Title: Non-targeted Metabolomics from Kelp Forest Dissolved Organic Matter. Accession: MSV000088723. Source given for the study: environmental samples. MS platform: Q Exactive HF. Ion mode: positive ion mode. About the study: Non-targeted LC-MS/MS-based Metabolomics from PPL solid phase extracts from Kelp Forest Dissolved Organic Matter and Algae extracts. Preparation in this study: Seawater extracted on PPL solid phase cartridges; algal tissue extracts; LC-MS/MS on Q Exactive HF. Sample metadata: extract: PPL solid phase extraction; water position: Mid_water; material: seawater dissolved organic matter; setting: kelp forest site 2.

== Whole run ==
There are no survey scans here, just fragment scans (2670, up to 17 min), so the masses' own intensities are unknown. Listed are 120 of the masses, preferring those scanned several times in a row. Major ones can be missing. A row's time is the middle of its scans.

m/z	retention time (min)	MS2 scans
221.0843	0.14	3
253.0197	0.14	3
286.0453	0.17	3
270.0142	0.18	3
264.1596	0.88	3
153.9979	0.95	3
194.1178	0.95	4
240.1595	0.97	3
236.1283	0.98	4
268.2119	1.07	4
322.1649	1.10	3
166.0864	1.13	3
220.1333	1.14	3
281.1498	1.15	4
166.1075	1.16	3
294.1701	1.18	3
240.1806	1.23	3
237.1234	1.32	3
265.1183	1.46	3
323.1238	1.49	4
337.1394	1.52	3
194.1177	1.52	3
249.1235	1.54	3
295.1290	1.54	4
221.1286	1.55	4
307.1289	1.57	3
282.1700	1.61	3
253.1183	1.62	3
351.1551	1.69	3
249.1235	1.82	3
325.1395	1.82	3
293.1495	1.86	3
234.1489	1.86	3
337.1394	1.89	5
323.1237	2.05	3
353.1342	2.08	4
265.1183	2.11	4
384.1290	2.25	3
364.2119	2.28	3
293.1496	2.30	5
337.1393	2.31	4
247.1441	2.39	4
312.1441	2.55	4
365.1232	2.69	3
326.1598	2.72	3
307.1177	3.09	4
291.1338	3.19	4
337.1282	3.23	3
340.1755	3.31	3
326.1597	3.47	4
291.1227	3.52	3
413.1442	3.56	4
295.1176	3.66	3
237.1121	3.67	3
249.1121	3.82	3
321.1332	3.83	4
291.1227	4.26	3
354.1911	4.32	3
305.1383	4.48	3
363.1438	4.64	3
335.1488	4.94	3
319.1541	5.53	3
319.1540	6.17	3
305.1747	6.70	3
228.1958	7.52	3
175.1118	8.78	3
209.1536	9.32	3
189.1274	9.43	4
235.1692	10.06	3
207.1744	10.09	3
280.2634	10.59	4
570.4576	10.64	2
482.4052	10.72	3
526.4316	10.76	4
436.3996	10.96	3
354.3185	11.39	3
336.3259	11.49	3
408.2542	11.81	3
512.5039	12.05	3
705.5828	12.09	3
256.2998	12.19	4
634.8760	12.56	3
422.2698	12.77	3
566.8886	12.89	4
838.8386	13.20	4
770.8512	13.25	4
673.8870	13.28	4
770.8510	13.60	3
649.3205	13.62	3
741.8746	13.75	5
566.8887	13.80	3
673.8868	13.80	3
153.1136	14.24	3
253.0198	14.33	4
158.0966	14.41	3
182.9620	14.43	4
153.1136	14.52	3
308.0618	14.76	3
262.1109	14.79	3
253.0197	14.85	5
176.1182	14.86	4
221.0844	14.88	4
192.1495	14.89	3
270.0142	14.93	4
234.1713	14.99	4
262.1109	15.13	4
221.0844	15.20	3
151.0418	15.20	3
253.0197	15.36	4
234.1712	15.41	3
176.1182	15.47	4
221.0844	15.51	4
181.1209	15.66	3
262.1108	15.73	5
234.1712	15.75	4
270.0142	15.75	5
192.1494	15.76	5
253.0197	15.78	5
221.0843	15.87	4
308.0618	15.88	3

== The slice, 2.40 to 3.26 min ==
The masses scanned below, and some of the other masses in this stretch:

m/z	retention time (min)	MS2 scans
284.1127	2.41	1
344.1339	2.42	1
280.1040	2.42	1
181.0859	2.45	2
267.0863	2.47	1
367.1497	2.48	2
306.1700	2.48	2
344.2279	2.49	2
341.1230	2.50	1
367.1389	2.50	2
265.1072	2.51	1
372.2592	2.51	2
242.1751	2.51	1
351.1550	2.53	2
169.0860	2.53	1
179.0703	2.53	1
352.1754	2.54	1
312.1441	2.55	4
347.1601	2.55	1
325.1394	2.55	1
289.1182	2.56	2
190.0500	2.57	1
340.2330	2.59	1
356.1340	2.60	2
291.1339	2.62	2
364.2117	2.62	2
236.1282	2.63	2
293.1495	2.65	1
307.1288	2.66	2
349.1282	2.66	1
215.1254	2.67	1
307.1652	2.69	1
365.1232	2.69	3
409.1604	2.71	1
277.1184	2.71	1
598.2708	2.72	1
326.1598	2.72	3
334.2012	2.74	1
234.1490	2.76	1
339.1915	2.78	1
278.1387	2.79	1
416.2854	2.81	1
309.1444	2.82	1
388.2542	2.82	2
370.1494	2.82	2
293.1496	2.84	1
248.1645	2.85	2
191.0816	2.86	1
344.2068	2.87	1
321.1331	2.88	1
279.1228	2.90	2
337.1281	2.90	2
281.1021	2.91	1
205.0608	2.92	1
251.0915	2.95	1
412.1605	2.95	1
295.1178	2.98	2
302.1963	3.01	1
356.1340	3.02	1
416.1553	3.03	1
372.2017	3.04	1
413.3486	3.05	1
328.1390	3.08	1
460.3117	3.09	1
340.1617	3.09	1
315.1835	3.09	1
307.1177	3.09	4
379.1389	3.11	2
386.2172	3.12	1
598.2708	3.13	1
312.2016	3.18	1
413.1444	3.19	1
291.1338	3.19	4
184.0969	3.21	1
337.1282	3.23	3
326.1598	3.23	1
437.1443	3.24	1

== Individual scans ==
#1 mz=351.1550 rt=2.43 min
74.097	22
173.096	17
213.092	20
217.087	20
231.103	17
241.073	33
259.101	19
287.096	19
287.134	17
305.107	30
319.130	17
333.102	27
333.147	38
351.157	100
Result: Tentative composition C17H23N2O6+. (p = 0.56).
Peaks:
m/z 351.157 C17H23N2O6+ precursor
m/z 319.130 C16H19N2O5+ loss of CH4O
m/z 241.073 C14H11NO3+•
m/z 231.103 C14H15O3+ loss of C3H8N2O3
m/z 217.087 C13H13O3+ loss of C4H10N2O3
m/z 213.092 C14H13O2+ loss of C3H10N2O4
m/z 173.096 C12H13O+ loss of C5H10N2O5
m/z 74.097 C4H12N+

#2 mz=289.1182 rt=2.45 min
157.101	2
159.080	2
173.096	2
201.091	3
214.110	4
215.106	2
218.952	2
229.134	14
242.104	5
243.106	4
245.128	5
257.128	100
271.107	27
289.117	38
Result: Ion C15H17N2O4+, likely [M+H]+ of C15H16N2O4; structure open.

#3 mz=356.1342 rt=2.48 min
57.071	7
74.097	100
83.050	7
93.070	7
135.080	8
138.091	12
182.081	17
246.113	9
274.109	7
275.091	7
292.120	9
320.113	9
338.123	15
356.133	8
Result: Ion C16H22NO8+, likely [M+H]+ of C16H21NO8; structure open. (p = 0.79).
Peaks:
m/z 356.133 C16H22NO8+ precursor
m/z 320.113 C16H18NO6+ loss of 2 H2O
m/z 292.120 C15H18NO5+ loss of CH2O2 + H2O
m/z 274.109 C15H16NO4+
m/z 246.113 C14H16NO3+ loss of C2H6O5
m/z 182.081 C9H12NO3+ loss of C7H10O5
m/z 138.091 C8H12NO+
m/z 135.080 C9H11O+
m/z 93.070 C7H9+
m/z 83.050 C5H7O+
m/z 74.097 C4H12N+
m/z 57.071 C4H9+

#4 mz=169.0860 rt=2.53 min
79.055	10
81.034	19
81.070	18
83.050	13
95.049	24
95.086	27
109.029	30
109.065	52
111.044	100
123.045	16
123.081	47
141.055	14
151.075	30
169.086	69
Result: Ion C9H13O3+, likely [M+H]+ of C9H12O3; structure open. (p = 0.82).
Peaks:
m/z 169.086 C9H13O3+ precursor
m/z 151.075 C9H11O2+ loss of H2O
m/z 141.055 C7H9O3+ loss of C2H4
m/z 123.081 C8H11O+ loss of CH2O2
m/z 123.045 C7H7O2+ loss of C2H6O
m/z 111.044 C6H7O2+ loss of C3H6O
m/z 109.065 C7H9O+ loss of C2H4O2
m/z 109.029 C6H5O2+ loss of C3H8O
m/z 95.086 C7H11+ loss of C2H2O3
m/z 95.049 C6H7O+ loss of C3H6O2
m/z 83.050 C5H7O+ loss of C4H6O2
m/z 81.070 C6H9+ loss of C3H4O3
m/z 81.034 C5H5O+ loss of C4H8O2
m/z 79.055 C6H7+ loss of C3H6O3

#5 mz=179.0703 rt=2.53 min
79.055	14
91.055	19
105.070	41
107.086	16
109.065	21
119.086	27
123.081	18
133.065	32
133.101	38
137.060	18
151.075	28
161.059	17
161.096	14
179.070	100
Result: Ion formula C10H11O3+; adduct and structure open. (p = 1.00).
Peaks:
m/z 179.070 C10H11O3+ precursor
m/z 151.075 C9H11O2+ loss of CO
m/z 137.060 C8H9O2+ loss of C2H2O
m/z 133.065 C9H9O+ loss of CH2O2
m/z 123.081 C8H11O+ loss of C2O2
m/z 109.065 C7H9O+ loss of C3H2O2
m/z 107.086 C8H11+ loss of C2O3
m/z 105.070 C8H9+ loss of C2H2O3
m/z 91.055 C7H7+ loss of C3H4O3
m/z 79.055 C6H7+ loss of C4H4O3

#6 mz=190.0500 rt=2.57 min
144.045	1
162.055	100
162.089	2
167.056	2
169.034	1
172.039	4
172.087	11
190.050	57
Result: Ion C10H8NO3+, likely [M+H]+ of C10H7NO3; structure open. (p = 0.99).
Candidates for C10H7NO3 [M+H]+, with the chance of each:
0.36 Kynurenic acid, O=C(O)c1cc(=O)c2ccccc2[nH]1
0.05 8-hydroxy-2-quinolinecarboxylic acid, O=C(O)c1ccc2cccc(O)c2n1
0.59 none of these
Peaks:
m/z 190.050 C10H8NO3+ precursor
m/z 162.055 C9H8NO2+ loss of CO

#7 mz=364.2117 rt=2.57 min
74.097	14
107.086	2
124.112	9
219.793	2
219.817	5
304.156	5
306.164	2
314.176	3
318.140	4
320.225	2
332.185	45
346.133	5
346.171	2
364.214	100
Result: Tentative composition C20H30NO5+.

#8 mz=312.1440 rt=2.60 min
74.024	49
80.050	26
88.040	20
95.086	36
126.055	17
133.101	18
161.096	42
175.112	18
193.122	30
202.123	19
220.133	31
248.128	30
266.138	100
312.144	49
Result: C15H21NO6, seen as [M+H]+. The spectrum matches 3-Pyrrolidineacetic acid, 2-carboxy-4-[(1Z,3E,5R)-5-carboxy-1-methyl-1,3-hexadien-1-yl]-, (2S,3S,4S)-, CC(=CC=CC(C)C(=O)O)C1CNC(C(=O)O)C1CC(=O)O (MSI level 2). Stereochemistry is not determined.
Peaks:
m/z 312.144 C15H22NO6+ precursor
m/z 248.128 C14H18NO3+ loss of CH2O2 + H2O
m/z 220.133 C13H18NO2+ loss of C2H4O4
m/z 202.123 C13H16NO+ loss of C2H6O5
m/z 193.122 C12H17O2+ loss of C3H5NO4
m/z 175.112 C12H15O+ loss of C3H7NO5
m/z 161.096 C11H13O+ loss of C4H9NO5
m/z 133.101 C10H13+ loss of C5H9NO6
m/z 126.055 C6H8NO2+ loss of C9H14O4
m/z 95.086 C7H11+
m/z 88.040 C3H6NO2+
m/z 80.050 C5H6N+
m/z 74.024 C2H4NO2+

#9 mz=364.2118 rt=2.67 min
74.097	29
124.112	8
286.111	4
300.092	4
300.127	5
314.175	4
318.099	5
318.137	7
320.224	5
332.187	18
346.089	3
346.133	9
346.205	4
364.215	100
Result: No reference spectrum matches. Ranked ion formulas (unconfirmed): C20H30NO5+ 0.51. Under C20H30NO5+: fragment formulas: 332.187 C19H26NO4+, 320.224 C19H30NO3+, 314.175 C19H24NO3+, 124.112 C8H14N+, 74.097 C4H12N+. Precursor loses CH4O to 332.187, CO2 to 320.224.

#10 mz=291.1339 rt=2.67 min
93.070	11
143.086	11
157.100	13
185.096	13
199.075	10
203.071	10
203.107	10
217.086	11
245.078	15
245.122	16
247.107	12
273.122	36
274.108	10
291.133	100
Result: Tentative composition C15H19N2O4+. (p = 0.60).
Peaks:
m/z 291.133 C15H19N2O4+ precursor
m/z 274.108 C15H16NO4+ loss of NH3
m/z 217.086 C13H13O3+ loss of C2H6N2O
m/z 203.107 C13H15O2+ loss of C2H4N2O2
m/z 203.071 C12H11O3+ loss of C3H8N2O
m/z 199.075 C13H11O2+ loss of C2H8N2O2
m/z 185.096 C13H13O+ loss of C2H6N2O3
m/z 143.086 C11H11+ loss of C4H8N2O4
m/z 93.070 C7H9+ loss of C8H10N2O4

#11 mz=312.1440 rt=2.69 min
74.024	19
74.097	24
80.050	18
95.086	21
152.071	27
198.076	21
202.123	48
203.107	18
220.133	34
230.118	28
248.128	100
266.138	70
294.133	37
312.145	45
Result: [M+H]+ of C15H21NO6, probably Domoic acid, CC(=CC=CC(C)C(=O)O)C1CNC(C(=O)O)C1CC(=O)O. (p = 0.76).
Candidates for C15H21NO6 [M+H]+, with the chance of each:
0.76 Domoic acid, CC(=CC=CC(C)C(=O)O)C1CNC(C(=O)O)C1CC(=O)O
0.24 none of these
Peaks:
m/z 312.145 C15H22NO6+ precursor
m/z 248.128 C14H18NO3+ loss of CH2O2 + H2O
m/z 230.118 C14H16NO2+
m/z 220.133 C13H18NO2+ loss of C2H4O4
m/z 203.107 C13H15O2+ loss of C2H7NO4
m/z 202.123 C13H16NO+ loss of C2H6O5
m/z 198.076 C9H12NO4+ loss of C6H10O2
m/z 152.071 C8H10NO2+ loss of C7H12O4
m/z 95.086 C7H11+
m/z 80.050 C5H6N+
m/z 74.097 C4H12N+
m/z 74.024 C2H4NO2+

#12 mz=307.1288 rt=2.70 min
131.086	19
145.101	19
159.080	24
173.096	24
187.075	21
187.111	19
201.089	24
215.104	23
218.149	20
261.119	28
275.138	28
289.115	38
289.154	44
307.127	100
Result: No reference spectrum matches. No formula scored well. Fragments with one fitting formula: 173.096 C12H13O+, 159.080 C11H11O+, 131.086 C10H11+.

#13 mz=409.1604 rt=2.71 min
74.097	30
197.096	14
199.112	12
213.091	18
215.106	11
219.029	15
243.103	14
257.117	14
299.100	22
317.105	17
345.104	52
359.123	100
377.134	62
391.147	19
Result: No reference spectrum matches. No formula scored well. Fragments with one fitting formula: 74.097 C4H12N+.

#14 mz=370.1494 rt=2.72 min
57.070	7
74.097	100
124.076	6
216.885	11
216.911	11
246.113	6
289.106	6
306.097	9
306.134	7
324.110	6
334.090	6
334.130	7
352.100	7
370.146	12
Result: Ion formula C17H24NO8+; adduct and structure open. This scan alone may not settle the call. (p = 0.95).
Peaks:
m/z 334.130 C17H20NO6+ loss of 2 H2O
m/z 306.134 C16H20NO5+ loss of CH2O2 + H2O
m/z 306.097 C15H16NO6+
m/z 246.113 C14H16NO3+ loss of C3H8O5
m/z 124.076 C7H10NO+
m/z 74.097 C4H12N+
m/z 57.070 C4H9+

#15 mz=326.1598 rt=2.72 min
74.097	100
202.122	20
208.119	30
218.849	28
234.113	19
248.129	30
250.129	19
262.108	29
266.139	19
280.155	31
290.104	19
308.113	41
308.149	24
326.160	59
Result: Ion C16H24NO6+, likely [M+H]+ of C16H23NO6; structure open. (p = 0.84).
Peaks:
m/z 326.160 C16H24NO6+ precursor
m/z 280.155 C15H22NO4+ loss of CH2O2
m/z 266.139 C14H20NO4+ loss of C2H4O2
m/z 262.108 C14H16NO4+
m/z 250.129 C10H20NO6+ loss of C6H4
m/z 248.129 C14H18NO3+ loss of C2H6O3
m/z 234.113 C13H16NO3+ loss of C3H8O3
m/z 208.119 C8H18NO5+ loss of C8H6O
m/z 74.097 C4H12N+

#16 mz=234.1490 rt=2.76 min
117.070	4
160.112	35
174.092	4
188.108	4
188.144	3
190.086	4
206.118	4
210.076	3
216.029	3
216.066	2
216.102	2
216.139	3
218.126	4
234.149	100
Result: Ion formula C14H20NO2+; adduct and structure open. This scan alone may not settle the call. (p = 0.97).
Peaks:
m/z 234.149 C14H20NO2+ precursor
m/z 216.139 C14H18NO+ loss of H2O
m/z 206.118 C12H16NO2+ loss of C2H4
m/z 190.086 C11H12NO2+ loss of C3H8
m/z 188.144 C13H18N+ loss of CH2O2
m/z 188.108 C12H14NO+ loss of C2H6O
m/z 174.092 C11H12NO+ loss of C3H8O
m/z 160.112 C11H14N+ loss of C3H6O2
m/z 117.070 C9H9+ loss of C5H11NO2

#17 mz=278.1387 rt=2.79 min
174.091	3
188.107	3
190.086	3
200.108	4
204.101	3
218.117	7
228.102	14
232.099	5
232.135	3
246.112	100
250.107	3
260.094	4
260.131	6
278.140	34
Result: Ion C15H20NO4+, likely [M+H]+ of C15H19NO4; structure open. (p = 0.85).
Peaks:
m/z 278.140 C15H20NO4+ precursor
m/z 246.112 C14H16NO3+ loss of CH4O
m/z 228.102 C14H14NO2+

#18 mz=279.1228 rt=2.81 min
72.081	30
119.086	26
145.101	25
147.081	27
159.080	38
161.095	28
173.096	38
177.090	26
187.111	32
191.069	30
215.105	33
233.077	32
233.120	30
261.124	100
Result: Ion C15H19O5+, likely [M+H]+ of C15H18O5; structure open. (p = 0.93).
Peaks:
m/z 187.111 C13H15O+ loss of C2H4O4
m/z 173.096 C12H13O+ loss of C3H6O4
m/z 159.080 C11H11O+ loss of C4H8O4
m/z 147.081 C10H11O+ loss of C5H8O4
m/z 145.101 C11H13+ loss of C4H6O5
m/z 119.086 C9H11+ loss of C6H8O5

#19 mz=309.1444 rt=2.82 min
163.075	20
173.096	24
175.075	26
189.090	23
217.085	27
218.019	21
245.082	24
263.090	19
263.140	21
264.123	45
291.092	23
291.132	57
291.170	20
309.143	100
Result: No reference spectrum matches. No formula scored well. Precursor loses CH2O2 to 263.140.

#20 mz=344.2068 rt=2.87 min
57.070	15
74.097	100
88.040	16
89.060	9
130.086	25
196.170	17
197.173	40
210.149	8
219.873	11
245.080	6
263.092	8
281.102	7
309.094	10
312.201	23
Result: Tentative composition C17H30NO6+. (p = 0.52).
Peaks:
m/z 210.149 C12H20NO2+ loss of C5H10O4
m/z 196.170 C12H22NO+ loss of C5H8O5
m/z 130.086 C6H12NO2+
m/z 89.060 C4H9O2+
m/z 88.040 C3H6NO2+
m/z 74.097 C4H12N+
m/z 57.070 C4H9+

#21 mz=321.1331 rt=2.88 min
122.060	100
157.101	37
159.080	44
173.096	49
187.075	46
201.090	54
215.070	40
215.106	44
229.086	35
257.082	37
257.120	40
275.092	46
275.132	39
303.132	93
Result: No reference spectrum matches. No formula scored well. Precursor loses C2H6O to 275.092, C6H10O5 to 159.080. Fragments with one fitting formula: 173.096 C12H13O+, 159.080 C11H11O+, 157.101 C12H13+, 122.060 C7H8NO+.

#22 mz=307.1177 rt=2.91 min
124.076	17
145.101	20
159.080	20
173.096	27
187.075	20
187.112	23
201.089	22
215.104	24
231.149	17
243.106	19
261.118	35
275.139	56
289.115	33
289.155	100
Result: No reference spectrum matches. No formula scored well. Fragments with one fitting formula: 173.096 C12H13O+, 145.101 C11H13+, 124.076 C7H10NO+.

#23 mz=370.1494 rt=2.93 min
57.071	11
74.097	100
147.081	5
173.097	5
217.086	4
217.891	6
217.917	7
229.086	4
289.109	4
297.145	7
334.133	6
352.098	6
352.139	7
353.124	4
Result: Tentative composition C17H24NO8+. (p = 0.81).
Peaks:
m/z 353.124 C17H21O8+ loss of NH3
m/z 229.086 C14H13O3+
m/z 217.086 C13H13O3+ loss of C4H11NO5
m/z 173.097 C12H13O+ loss of C5H11NO7
m/z 147.081 C10H11O+
m/z 74.097 C4H12N+
m/z 57.071 C4H9+

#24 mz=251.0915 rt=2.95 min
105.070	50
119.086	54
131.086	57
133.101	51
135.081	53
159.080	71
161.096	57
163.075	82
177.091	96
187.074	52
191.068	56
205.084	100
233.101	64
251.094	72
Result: Ion formula C13H15O5+; adduct and structure open. (p = 1.00).
Peaks:
m/z 251.094 C13H15O5+ precursor
m/z 177.091 C11H13O2+ loss of C2H2O3
m/z 163.075 C10H11O2+ loss of C3H4O3
m/z 161.096 C11H13O+ loss of C2H2O4
m/z 159.080 C11H11O+ loss of C2H4O4
m/z 135.081 C9H11O+ loss of C4H4O4
m/z 133.101 C10H13+ loss of C3H2O5
m/z 131.086 C10H11+ loss of C3H4O5
m/z 119.086 C9H11+ loss of C4H4O5
m/z 105.070 C8H9+ loss of C5H6O5

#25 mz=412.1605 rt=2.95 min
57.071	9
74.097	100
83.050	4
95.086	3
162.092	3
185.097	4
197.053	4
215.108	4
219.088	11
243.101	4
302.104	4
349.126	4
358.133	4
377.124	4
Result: Tentative composition C19H26NO9+. This ion alone may not settle the call. (p = 0.83).
Peaks:
m/z 219.088 C9H15O6+ loss of C10H11NO3
m/z 83.050 C5H7O+
m/z 74.097 C4H12N+
m/z 57.071 C4H9+

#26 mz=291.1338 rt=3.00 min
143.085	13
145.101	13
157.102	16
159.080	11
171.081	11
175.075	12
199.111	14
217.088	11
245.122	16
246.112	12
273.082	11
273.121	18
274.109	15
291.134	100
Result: Tentative composition C15H19N2O4+. (p = 0.63).
Peaks:
m/z 291.134 C15H19N2O4+ precursor
m/z 171.081 C12H11O+ loss of C3H8N2O3
m/z 159.080 C11H11O+ loss of C4H8N2O3
m/z 157.102 C12H13+ loss of C3H6N2O4
m/z 145.101 C11H13+ loss of C4H6N2O4
m/z 143.085 C11H11+ loss of C4H8N2O4

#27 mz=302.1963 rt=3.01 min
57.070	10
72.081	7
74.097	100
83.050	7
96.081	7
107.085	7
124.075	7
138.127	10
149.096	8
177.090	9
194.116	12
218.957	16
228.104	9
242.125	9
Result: Tentative composition C15H28NO5+. (p = 0.82).
Peaks:
m/z 149.096 C10H13O+
m/z 138.127 C9H16N+ loss of C6H12O5
m/z 124.075 C7H10NO+ loss of C8H18O4
m/z 107.085 C8H11+ loss of C7H17NO5
m/z 96.081 C6H10N+
m/z 83.050 C5H7O+
m/z 74.097 C4H12N+
m/z 72.081 C4H10N+
m/z 57.070 C4H9+

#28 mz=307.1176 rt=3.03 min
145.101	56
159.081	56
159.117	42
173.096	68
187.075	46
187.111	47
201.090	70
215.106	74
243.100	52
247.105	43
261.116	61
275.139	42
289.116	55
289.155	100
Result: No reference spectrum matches. No formula scored well. Fragments with one fitting formula: 159.117 C12H15+, 145.101 C11H13+.

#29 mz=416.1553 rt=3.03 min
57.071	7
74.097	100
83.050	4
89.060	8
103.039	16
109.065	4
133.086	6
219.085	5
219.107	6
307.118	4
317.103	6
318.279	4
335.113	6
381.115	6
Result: Tentative composition C18H26NO10+. (p = 0.53).
Peaks:
m/z 335.113 C17H19O7+
m/z 317.103 C17H17O6+
m/z 133.086 C6H13O3+
m/z 103.039 C4H7O3+
m/z 89.060 C4H9O2+
m/z 57.071 C4H9+

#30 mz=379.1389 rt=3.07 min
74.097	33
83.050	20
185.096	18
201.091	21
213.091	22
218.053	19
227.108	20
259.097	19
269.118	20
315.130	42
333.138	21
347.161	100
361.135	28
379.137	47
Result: Ion C19H23O8+, likely [M+H]+ of C19H22O8; structure open. (p = 0.83).
Peaks:
m/z 379.137 C19H23O8+ precursor
m/z 269.118 C17H17O3+ loss of C2H6O5
m/z 259.097 C15H15O4+ loss of C4H8O4
m/z 227.108 C15H15O2+ loss of C4H8O6
m/z 213.091 C14H13O2+ loss of C5H10O6
m/z 201.091 C13H13O2+ loss of C6H10O6
m/z 185.096 C13H13O+ loss of C6H10O7
m/z 83.050 C5H7O+

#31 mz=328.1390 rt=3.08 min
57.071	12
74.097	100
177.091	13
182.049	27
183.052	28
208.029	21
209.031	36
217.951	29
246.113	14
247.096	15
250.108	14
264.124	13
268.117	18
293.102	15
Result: Tentative composition C15H22NO7+. (p = 0.84).
Peaks:
m/z 293.102 C15H17O6+ loss of H2O + NH3
m/z 264.124 C14H18NO4+ loss of CH2O2 + H2O
m/z 250.108 C13H16NO4+ loss of C2H6O3
m/z 247.096 C14H15O4+
m/z 246.113 C14H16NO3+
m/z 183.052 C8H9NO4+•
m/z 177.091 C11H13O2+ loss of C4H9NO5
m/z 74.097 C4H12N+
m/z 57.071 C4H9+

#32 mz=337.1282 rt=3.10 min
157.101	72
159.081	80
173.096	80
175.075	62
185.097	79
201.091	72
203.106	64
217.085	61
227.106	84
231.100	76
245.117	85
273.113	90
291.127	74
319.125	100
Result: Ion C17H21O7+, likely [M+H]+ of C17H20O7; structure open. (p = 0.82).
Peaks:
m/z 273.113 C16H17O4+ loss of CH2O2 + H2O
m/z 227.106 C15H15O2+ loss of C2H6O5
m/z 201.091 C13H13O2+ loss of C4H8O5
m/z 185.097 C13H13O+ loss of C4H8O6
m/z 173.096 C12H13O+ loss of C5H8O6
m/z 159.081 C11H11O+ loss of C6H10O6
m/z 157.101 C12H13+ loss of C5H8O7

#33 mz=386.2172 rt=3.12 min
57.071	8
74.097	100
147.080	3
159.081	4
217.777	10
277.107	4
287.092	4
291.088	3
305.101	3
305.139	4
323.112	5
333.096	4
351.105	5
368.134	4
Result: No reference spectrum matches. Ranked ion formulas (unconfirmed): C19H32NO7+ 0.32. Fragments with one fitting formula: 74.097 C4H12N+.

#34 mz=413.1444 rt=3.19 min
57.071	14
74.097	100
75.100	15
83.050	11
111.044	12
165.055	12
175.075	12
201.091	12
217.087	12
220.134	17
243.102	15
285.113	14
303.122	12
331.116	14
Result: Tentative composition C19H25O10+.

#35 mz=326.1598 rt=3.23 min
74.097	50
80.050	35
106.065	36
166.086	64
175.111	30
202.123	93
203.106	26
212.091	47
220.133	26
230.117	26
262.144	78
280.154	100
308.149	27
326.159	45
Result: Ion C16H24NO6+, likely [M+H]+ of C16H23NO6; structure open. (p = 0.89).
Peaks:
m/z 326.159 C16H24NO6+ precursor
m/z 308.149 C16H22NO5+ loss of H2O
m/z 262.144 C15H20NO3+ loss of CH2O2 + H2O
m/z 230.117 C14H16NO2+
m/z 220.133 C13H18NO2+ loss of C3H6O4
m/z 203.106 C13H15O2+ loss of C3H9NO4
m/z 202.123 C13H16NO+ loss of C3H8O5
m/z 175.111 C12H15O+ loss of C4H9NO5
m/z 166.086 C9H12NO2+ loss of C7H12O4
m/z 106.065 C7H8N+
m/z 80.050 C5H6N+
m/z 74.097 C4H12N+

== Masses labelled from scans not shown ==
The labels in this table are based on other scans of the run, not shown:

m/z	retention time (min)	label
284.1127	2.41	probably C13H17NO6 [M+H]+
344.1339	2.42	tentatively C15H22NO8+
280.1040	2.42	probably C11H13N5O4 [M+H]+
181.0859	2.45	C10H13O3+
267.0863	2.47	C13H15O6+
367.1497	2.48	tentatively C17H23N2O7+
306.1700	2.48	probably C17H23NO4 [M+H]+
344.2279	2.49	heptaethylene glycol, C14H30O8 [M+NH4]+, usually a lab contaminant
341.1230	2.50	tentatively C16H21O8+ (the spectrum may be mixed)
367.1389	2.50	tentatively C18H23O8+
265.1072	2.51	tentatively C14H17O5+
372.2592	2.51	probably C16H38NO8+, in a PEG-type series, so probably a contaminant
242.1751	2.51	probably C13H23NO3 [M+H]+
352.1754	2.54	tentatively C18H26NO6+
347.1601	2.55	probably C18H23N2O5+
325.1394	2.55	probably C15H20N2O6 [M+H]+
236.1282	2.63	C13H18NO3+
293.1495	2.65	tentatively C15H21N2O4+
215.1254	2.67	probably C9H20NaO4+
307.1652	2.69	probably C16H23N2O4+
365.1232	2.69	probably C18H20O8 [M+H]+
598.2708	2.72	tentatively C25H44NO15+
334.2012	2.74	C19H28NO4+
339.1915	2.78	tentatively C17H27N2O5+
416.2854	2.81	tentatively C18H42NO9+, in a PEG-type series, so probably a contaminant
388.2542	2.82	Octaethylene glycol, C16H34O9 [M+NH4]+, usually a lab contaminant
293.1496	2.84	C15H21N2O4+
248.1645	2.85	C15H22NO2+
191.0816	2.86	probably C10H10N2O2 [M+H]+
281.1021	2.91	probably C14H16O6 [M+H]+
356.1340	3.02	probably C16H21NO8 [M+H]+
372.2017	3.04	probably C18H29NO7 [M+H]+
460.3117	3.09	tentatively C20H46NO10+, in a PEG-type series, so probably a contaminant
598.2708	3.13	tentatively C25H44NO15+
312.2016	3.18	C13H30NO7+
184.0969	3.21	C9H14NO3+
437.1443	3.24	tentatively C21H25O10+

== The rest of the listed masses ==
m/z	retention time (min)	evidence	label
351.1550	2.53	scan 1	tentatively C17H23N2O6+
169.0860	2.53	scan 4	probably C9H12O3 [M+H]+
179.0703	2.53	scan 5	C10H11O3+
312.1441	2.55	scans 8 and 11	putatively 3-Pyrrolidineacetic acid, 2-carboxy-4-[(1Z,3E,5R)-5-carboxy-1-methyl-1,3-hexadien-1-yl]-, (2S,3S,4S)-, C15H21NO6 [M+H]+
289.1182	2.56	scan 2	probably C15H16N2O4 [M+H]+
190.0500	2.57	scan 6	probably C10H7NO3 [M+H]+
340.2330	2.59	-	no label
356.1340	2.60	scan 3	probably C16H21NO8 [M+H]+
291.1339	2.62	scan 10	tentatively C15H19N2O4+
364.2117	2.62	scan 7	tentatively C20H30NO5+
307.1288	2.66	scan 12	no label
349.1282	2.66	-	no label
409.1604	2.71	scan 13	no label
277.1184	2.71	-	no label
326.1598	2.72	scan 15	probably C16H23NO6 [M+H]+
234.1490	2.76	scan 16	probably C14H20NO2+
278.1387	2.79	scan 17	probably C15H19NO4 [M+H]+
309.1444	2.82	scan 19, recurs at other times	no label (perhaps background, or a peak's tail)
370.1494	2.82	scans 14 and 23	probably C17H24NO8+
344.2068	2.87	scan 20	tentatively C17H30NO6+
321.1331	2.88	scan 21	no label
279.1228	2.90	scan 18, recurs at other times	probably C15H18O5 [M+H]+ (perhaps background, or a peak's tail)
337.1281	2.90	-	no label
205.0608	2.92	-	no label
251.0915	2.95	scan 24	C13H15O5+
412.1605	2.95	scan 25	tentatively C19H26NO9+
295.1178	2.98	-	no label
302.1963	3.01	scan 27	tentatively C15H28NO5+
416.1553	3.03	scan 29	tentatively C18H26NO10+
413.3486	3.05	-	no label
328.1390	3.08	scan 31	tentatively C15H22NO7+
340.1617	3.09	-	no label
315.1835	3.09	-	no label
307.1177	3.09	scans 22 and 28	no label
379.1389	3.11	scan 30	probably C19H22O8 [M+H]+
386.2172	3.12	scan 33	no label
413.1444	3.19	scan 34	tentatively C19H25O10+
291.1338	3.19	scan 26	tentatively C15H19N2O4+
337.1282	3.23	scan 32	probably C17H20O7 [M+H]+
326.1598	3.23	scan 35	probably C16H23NO6 [M+H]+